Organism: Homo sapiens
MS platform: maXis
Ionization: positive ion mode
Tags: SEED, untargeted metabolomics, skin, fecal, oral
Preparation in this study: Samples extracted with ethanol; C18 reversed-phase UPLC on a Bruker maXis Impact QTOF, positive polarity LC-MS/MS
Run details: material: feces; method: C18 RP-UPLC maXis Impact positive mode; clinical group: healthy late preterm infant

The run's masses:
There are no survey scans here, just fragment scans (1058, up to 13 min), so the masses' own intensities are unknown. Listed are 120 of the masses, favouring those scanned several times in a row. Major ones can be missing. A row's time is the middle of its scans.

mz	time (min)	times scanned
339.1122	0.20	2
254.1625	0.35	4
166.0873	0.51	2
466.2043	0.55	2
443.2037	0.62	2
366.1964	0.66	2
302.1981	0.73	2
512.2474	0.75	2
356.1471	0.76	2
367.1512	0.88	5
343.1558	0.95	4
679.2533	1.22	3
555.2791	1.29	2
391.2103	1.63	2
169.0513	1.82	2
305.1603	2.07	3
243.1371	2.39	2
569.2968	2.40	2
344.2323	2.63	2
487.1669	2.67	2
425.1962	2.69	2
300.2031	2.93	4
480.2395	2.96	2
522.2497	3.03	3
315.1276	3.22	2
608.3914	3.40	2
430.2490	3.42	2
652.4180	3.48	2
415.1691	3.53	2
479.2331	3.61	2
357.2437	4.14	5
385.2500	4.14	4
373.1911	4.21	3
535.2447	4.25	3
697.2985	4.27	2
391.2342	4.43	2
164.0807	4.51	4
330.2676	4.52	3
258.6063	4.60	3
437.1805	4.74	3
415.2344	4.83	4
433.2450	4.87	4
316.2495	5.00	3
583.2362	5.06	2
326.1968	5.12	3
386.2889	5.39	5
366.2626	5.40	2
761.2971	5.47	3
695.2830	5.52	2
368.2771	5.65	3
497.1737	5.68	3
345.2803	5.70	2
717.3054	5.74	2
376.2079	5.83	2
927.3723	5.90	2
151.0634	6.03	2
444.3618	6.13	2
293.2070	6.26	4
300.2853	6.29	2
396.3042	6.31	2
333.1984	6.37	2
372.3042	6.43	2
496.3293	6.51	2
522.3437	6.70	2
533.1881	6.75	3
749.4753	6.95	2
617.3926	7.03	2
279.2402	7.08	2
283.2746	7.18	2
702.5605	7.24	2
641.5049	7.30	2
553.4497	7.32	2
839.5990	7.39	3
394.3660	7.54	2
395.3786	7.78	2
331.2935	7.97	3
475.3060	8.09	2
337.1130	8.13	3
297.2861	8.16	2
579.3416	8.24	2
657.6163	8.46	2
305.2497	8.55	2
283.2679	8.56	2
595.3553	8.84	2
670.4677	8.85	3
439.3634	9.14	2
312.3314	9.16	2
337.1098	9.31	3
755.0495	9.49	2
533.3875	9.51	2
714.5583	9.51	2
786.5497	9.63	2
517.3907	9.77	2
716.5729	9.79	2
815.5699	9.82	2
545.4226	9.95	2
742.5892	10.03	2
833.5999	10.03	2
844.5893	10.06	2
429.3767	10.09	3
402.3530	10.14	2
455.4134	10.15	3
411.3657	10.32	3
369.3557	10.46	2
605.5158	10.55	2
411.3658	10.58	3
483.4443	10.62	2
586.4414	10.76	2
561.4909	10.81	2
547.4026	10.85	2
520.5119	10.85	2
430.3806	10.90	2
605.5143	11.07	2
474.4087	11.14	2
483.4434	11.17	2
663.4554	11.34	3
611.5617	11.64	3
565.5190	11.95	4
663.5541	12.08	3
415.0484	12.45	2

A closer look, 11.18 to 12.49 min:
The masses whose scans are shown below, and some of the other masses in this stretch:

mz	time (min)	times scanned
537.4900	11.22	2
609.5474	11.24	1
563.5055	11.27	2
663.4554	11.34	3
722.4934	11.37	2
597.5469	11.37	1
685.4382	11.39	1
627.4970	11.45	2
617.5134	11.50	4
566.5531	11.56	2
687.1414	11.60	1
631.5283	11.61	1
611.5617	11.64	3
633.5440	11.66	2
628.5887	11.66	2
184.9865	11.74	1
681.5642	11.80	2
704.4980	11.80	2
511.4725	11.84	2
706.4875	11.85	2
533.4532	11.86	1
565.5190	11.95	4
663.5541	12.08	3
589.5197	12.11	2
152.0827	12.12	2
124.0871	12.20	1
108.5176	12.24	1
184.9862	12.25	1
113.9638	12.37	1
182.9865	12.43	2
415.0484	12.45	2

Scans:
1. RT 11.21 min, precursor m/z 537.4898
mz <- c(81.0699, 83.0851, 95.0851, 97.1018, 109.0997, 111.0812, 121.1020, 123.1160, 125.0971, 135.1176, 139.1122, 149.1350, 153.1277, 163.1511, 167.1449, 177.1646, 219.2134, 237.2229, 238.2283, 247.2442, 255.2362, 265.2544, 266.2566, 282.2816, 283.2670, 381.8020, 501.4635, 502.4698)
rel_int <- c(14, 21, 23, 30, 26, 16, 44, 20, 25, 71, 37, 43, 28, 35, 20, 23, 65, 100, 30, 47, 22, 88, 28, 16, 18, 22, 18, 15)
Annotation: The ion is C34H65O4+. Confidence 1.00. Class: Fatty Acyls.
Peak formulas, by exact mass: m/z 501.4635 C34H61O2+; m/z 283.2670 C18H35O2+; m/z 265.2544 C18H33O+; m/z 255.2362 C16H31O2+; m/z 247.2442 C18H31+; m/z 237.2229 C16H29O+; m/z 219.2134 C16H27+; m/z 177.1646 C13H21+; m/z 167.1449 C11H19O+; m/z 153.1277 C10H17O+; m/z 149.1350 C11H17+; m/z 139.1122 C9H15O+; m/z 135.1176 C10H15+; m/z 125.0971 C8H13O+; m/z 123.1160 C9H15+; m/z 121.1020 C9H13+; m/z 111.0812 C7H11O+; m/z 97.1018 C7H13+; m/z 95.0851 C7H11+; m/z 83.0851 C6H11+; m/z 81.0699 C6H9+

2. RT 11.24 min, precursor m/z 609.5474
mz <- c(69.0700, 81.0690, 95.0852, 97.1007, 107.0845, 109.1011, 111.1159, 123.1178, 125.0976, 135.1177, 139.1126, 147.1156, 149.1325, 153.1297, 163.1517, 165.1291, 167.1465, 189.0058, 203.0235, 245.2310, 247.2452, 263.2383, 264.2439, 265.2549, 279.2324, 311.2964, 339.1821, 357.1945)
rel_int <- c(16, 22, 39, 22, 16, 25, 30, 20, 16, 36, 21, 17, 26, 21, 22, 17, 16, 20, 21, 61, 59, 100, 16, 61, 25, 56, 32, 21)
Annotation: Ion formula probably C38H73O5+.
Peak formulas, by exact mass: m/z 311.2964 C20H39O2+; m/z 279.2324 C18H31O2+; m/z 265.2549 C18H33O+; m/z 263.2383 C18H31O+; m/z 247.2452 C18H31+; m/z 165.1291 C11H17O+; m/z 153.1297 C10H17O+; m/z 149.1325 C11H17+; m/z 139.1126 C9H15O+; m/z 135.1177 C10H15+; m/z 125.0976 C8H13O+; m/z 123.1178 C9H15+; m/z 111.1159 C8H15+; m/z 109.1011 C8H13+; m/z 107.0845 C8H11+; m/z 97.1007 C7H13+; m/z 95.0852 C7H11+; m/z 81.0690 C6H9+; m/z 69.0700 C5H9+

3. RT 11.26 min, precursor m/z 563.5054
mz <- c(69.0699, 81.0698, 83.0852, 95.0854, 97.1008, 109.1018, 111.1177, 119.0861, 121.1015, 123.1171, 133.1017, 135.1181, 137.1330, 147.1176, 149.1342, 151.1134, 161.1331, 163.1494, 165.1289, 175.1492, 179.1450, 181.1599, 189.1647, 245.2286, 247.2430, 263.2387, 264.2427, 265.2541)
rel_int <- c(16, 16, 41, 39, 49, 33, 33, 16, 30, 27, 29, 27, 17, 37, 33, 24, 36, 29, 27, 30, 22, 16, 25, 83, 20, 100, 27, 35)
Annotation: The ion is C36H67O4+. Confidence 1.00. Class: Fatty Acyls.
Peak formulas, by exact mass: m/z 265.2541 C18H33O+; m/z 263.2387 C18H31O+; m/z 247.2430 C18H31+; m/z 245.2286 C18H29+; m/z 189.1647 C14H21+; m/z 181.1599 C12H21O+; m/z 179.1450 C12H19O+; m/z 175.1492 C13H19+; m/z 165.1289 C11H17O+; m/z 163.1494 C12H19+; m/z 161.1331 C12H17+; m/z 151.1134 C10H15O+; m/z 149.1342 C11H17+; m/z 147.1176 C11H15+; m/z 137.1330 C10H17+; m/z 135.1181 C10H15+; m/z 133.1017 C10H13+; m/z 123.1171 C9H15+; m/z 121.1015 C9H13+; m/z 119.0861 C9H11+; m/z 111.1177 C8H15+; m/z 109.1018 C8H13+; m/z 97.1008 C7H13+; m/z 95.0854 C7H11+; m/z 83.0852 C6H11+; m/z 81.0698 C6H9+; m/z 69.0699 C5H9+

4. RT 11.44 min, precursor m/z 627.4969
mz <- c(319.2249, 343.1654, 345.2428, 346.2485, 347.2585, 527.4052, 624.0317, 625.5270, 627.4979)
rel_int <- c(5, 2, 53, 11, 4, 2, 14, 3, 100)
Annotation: Ion C38H68NaO5+, likely [M+Na]+ of C38H68O5; structure open. Confidence 0.75.
Peak formulas, by exact mass: m/z 627.4979 C38H68NaO5+ precursor; m/z 527.4052 C32H56NaO4+

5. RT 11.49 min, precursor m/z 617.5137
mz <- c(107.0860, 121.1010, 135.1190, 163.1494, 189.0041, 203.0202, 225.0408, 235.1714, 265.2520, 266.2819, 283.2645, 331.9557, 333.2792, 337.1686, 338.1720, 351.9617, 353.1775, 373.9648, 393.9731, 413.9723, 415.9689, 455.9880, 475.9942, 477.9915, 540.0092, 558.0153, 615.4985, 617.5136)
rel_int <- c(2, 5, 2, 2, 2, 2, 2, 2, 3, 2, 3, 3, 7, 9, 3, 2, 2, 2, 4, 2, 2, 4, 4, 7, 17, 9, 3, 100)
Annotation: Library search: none. No confident formula. Low-mass fragments fit 135.1190 C10H15+.

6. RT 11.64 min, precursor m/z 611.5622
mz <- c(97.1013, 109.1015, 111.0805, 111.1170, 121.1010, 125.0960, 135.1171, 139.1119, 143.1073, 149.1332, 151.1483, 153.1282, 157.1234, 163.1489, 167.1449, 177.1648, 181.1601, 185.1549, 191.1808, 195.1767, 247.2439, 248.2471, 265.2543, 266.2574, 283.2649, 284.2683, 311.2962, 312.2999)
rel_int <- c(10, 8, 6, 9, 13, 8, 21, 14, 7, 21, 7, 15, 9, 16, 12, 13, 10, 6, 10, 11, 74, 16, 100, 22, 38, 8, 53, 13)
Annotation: Ion formula probably C38H75O5+. Confidence 0.58.
Peak formulas, by exact mass: m/z 311.2962 C20H39O2+; m/z 283.2649 C18H35O2+; m/z 265.2543 C18H33O+; m/z 247.2439 C18H31+; m/z 195.1767 C13H23O+; m/z 191.1808 C14H23+; m/z 185.1549 C11H21O2+; m/z 181.1601 C12H21O+; m/z 177.1648 C13H21+; m/z 167.1449 C11H19O+; m/z 163.1489 C12H19+; m/z 157.1234 C9H17O2+; m/z 153.1282 C10H17O+; m/z 151.1483 C11H19+; m/z 149.1332 C11H17+; m/z 143.1073 C8H15O2+; m/z 139.1119 C9H15O+; m/z 135.1171 C10H15+; m/z 125.0960 C8H13O+; m/z 121.1010 C9H13+; m/z 111.1170 C8H15+; m/z 111.0805 C7H11O+; m/z 109.1015 C8H13+; m/z 97.1013 C7H13+

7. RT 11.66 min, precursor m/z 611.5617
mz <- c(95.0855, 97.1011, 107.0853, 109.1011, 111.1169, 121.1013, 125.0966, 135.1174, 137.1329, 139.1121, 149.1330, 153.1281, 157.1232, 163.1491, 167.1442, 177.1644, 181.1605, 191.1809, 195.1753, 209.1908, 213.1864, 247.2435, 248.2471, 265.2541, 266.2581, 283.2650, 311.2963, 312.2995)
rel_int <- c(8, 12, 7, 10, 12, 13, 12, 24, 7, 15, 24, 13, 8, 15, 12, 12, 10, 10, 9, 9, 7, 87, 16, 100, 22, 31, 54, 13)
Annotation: Ion formula probably C38H75O5+. Confidence 0.58.
Peak formulas, by exact mass: m/z 311.2963 C20H39O2+; m/z 283.2650 C18H35O2+; m/z 265.2541 C18H33O+; m/z 247.2435 C18H31+; m/z 213.1864 C13H25O2+; m/z 209.1908 C14H25O+; m/z 195.1753 C13H23O+; m/z 191.1809 C14H23+; m/z 181.1605 C12H21O+; m/z 177.1644 C13H21+; m/z 167.1442 C11H19O+; m/z 163.1491 C12H19+; m/z 157.1232 C9H17O2+; m/z 153.1281 C10H17O+; m/z 149.1330 C11H17+; m/z 139.1121 C9H15O+; m/z 137.1329 C10H17+; m/z 135.1174 C10H15+; m/z 125.0966 C8H13O+; m/z 121.1013 C9H13+; m/z 111.1169 C8H15+; m/z 109.1011 C8H13+; m/z 107.0853 C8H11+; m/z 97.1011 C7H13+; m/z 95.0855 C7H11+

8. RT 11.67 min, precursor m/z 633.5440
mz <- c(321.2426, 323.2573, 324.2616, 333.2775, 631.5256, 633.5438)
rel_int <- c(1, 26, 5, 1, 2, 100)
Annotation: Ion formula probably C40H73O5+. This scan alone may not settle the call. Confidence 0.71.
Peak formulas, by exact mass: m/z 633.5438 C40H73O5+ precursor; m/z 333.2775 C22H37O2+; m/z 323.2573 C20H35O3+; m/z 321.2426 C20H33O3+

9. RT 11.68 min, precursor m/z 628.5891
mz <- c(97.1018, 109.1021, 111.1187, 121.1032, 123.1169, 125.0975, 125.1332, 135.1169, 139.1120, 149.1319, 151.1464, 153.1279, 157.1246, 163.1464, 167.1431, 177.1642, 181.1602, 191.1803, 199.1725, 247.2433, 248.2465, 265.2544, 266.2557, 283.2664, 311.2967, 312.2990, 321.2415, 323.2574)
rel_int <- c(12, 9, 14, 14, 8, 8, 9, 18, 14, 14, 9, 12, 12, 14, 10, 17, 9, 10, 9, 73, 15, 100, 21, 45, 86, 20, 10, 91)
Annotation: Ion C38H78NO5+, likely [M+NH4]+ of C38H74O5; structure open. Confidence 0.80.
Peak formulas, by exact mass: m/z 323.2574 C20H35O3+; m/z 321.2415 C20H33O3+; m/z 311.2967 C20H39O2+; m/z 283.2664 C18H35O2+; m/z 265.2544 C18H33O+; m/z 247.2433 C18H31+; m/z 199.1725 C12H23O2+; m/z 191.1803 C14H23+; m/z 181.1602 C12H21O+; m/z 177.1642 C13H21+; m/z 167.1431 C11H19O+; m/z 157.1246 C9H17O2+; m/z 153.1279 C10H17O+; m/z 149.1319 C11H17+; m/z 139.1120 C9H15O+; m/z 135.1169 C10H15+; m/z 125.1332 C9H17+; m/z 125.0975 C8H13O+; m/z 123.1169 C9H15+; m/z 121.1032 C9H13+; m/z 111.1187 C8H15+; m/z 109.1021 C8H13+; m/z 97.1018 C7H13+

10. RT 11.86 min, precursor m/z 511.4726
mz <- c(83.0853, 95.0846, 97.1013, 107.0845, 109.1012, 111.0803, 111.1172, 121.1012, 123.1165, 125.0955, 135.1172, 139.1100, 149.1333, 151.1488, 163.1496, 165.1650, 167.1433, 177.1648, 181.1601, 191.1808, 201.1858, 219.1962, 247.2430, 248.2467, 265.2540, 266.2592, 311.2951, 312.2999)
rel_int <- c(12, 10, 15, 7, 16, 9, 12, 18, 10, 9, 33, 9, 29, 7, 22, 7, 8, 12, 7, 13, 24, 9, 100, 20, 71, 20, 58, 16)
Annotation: The ion is C32H63O4+. Confidence 0.94. Class: Fatty Acyls.
Peak formulas, by exact mass: m/z 311.2951 C20H39O2+; m/z 265.2540 C18H33O+; m/z 247.2430 C18H31+; m/z 219.1962 C12H27O3+; m/z 201.1858 C12H25O2+; m/z 191.1808 C14H23+; m/z 181.1601 C12H21O+; m/z 177.1648 C13H21+; m/z 167.1433 C11H19O+; m/z 165.1650 C12H21+; m/z 163.1496 C12H19+; m/z 151.1488 C11H19+; m/z 149.1333 C11H17+; m/z 135.1172 C10H15+; m/z 125.0955 C8H13O+; m/z 123.1165 C9H15+; m/z 121.1012 C9H13+; m/z 111.1172 C8H15+; m/z 111.0803 C7H11O+; m/z 109.1012 C8H13+; m/z 107.0845 C8H11+; m/z 97.1013 C7H13+; m/z 95.0846 C7H11+; m/z 83.0853 C6H11+

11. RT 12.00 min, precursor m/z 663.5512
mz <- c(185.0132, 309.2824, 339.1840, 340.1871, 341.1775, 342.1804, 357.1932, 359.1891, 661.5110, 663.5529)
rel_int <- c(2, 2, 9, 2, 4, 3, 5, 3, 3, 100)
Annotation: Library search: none. Ranked ion formulas (unconfirmed): C36H76N2O6P+ 0.08.

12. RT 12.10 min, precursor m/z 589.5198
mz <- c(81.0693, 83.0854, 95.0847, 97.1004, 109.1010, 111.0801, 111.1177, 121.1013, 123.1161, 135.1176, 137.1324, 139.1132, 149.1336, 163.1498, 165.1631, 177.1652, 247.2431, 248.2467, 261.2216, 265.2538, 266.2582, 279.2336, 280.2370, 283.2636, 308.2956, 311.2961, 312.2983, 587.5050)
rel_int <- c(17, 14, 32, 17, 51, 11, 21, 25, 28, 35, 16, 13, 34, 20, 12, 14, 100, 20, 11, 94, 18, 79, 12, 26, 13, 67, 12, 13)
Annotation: Ion C36H70NaO4+, likely [M+Na]+ of C36H70O4; structure open. Confidence 0.73. Class: Fatty Acyls.
Peak formulas, by exact mass: m/z 311.2961 C20H39O2+; m/z 283.2636 C18H35O2+; m/z 177.1652 C13H21+; m/z 163.1498 C12H19+; m/z 149.1336 C11H17+; m/z 139.1132 C9H15O+; m/z 135.1176 C10H15+; m/z 121.1013 C9H13+; m/z 111.1177 C8H15+; m/z 97.1004 C7H13+; m/z 83.0854 C6H11+

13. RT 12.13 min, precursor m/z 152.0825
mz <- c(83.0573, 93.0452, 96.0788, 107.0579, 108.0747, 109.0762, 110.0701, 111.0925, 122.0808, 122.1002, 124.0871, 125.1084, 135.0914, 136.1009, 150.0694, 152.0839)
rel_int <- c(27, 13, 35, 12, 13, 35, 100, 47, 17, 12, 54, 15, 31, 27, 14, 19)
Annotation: The ion is C7H10N3O+. This scan alone may not settle the call.

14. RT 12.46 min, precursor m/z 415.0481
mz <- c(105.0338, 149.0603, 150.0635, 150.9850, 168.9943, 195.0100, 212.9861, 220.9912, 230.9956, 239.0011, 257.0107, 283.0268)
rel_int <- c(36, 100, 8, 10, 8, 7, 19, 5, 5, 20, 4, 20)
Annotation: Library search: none. Ranked ion formulas (unconfirmed): C15H15N2O10S+ 0.09.

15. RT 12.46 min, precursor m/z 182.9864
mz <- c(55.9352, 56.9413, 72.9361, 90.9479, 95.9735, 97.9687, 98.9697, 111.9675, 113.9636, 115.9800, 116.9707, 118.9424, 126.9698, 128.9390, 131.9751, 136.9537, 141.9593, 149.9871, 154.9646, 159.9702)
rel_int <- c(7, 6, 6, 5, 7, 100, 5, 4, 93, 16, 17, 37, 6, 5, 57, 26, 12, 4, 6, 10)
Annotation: Likely inorganic or metal-containing ion. Confidence 0.80.

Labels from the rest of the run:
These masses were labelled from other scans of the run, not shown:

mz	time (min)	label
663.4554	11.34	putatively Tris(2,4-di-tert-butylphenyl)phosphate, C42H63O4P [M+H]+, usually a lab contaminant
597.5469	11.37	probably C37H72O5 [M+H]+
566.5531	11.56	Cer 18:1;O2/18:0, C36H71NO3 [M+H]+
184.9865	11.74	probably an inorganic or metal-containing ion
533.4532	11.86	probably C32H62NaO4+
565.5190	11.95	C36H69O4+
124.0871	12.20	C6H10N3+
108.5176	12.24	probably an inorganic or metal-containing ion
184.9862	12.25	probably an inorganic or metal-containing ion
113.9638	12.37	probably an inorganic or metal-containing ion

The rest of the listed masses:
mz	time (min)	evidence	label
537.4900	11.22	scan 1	C34H65O4+
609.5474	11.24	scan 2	tentatively C38H73O5+
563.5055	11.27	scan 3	C36H67O4+
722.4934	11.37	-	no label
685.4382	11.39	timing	probably [M+Na]+ of the molecule that gives 663.4554 (putatively Tris(2,4-di-tert-butylphenyl)phosphate), usually a lab contaminant
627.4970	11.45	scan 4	probably C38H68O5 [M+Na]+
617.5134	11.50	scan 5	no label
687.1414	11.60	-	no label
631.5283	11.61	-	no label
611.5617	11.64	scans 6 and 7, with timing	probably [M+H]+ of the molecule that gives 628.5887 (C38H74O5)
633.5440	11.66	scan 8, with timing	tentatively C40H73O5+, though it may just be [M+Na]+ of the molecule that gives 628.5887 (C38H74O5)
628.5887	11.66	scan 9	probably C38H74O5 [M+NH4]+
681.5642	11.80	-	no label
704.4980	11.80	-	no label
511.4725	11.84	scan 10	C32H63O4+
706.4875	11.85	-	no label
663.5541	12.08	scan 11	no label
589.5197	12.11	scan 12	probably C36H70O4 [M+Na]+
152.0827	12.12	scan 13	probably C7H10N3O+
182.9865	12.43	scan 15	probably an inorganic or metal-containing ion
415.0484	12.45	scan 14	no label

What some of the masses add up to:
- At 11.34 min, 2 masses probably come from one molecule, putatively Tris(2,4-di-tert-butylphenyl)phosphate (C42H63O4P), usually a lab contaminant: 663.4554 [M+H]+ and 685.4382 [M+Na]+.
- At 11.66 min, 2 masses probably come from one molecule, C38H74O5: 628.5887 [M+NH4]+ and 611.5617 [M+H]+.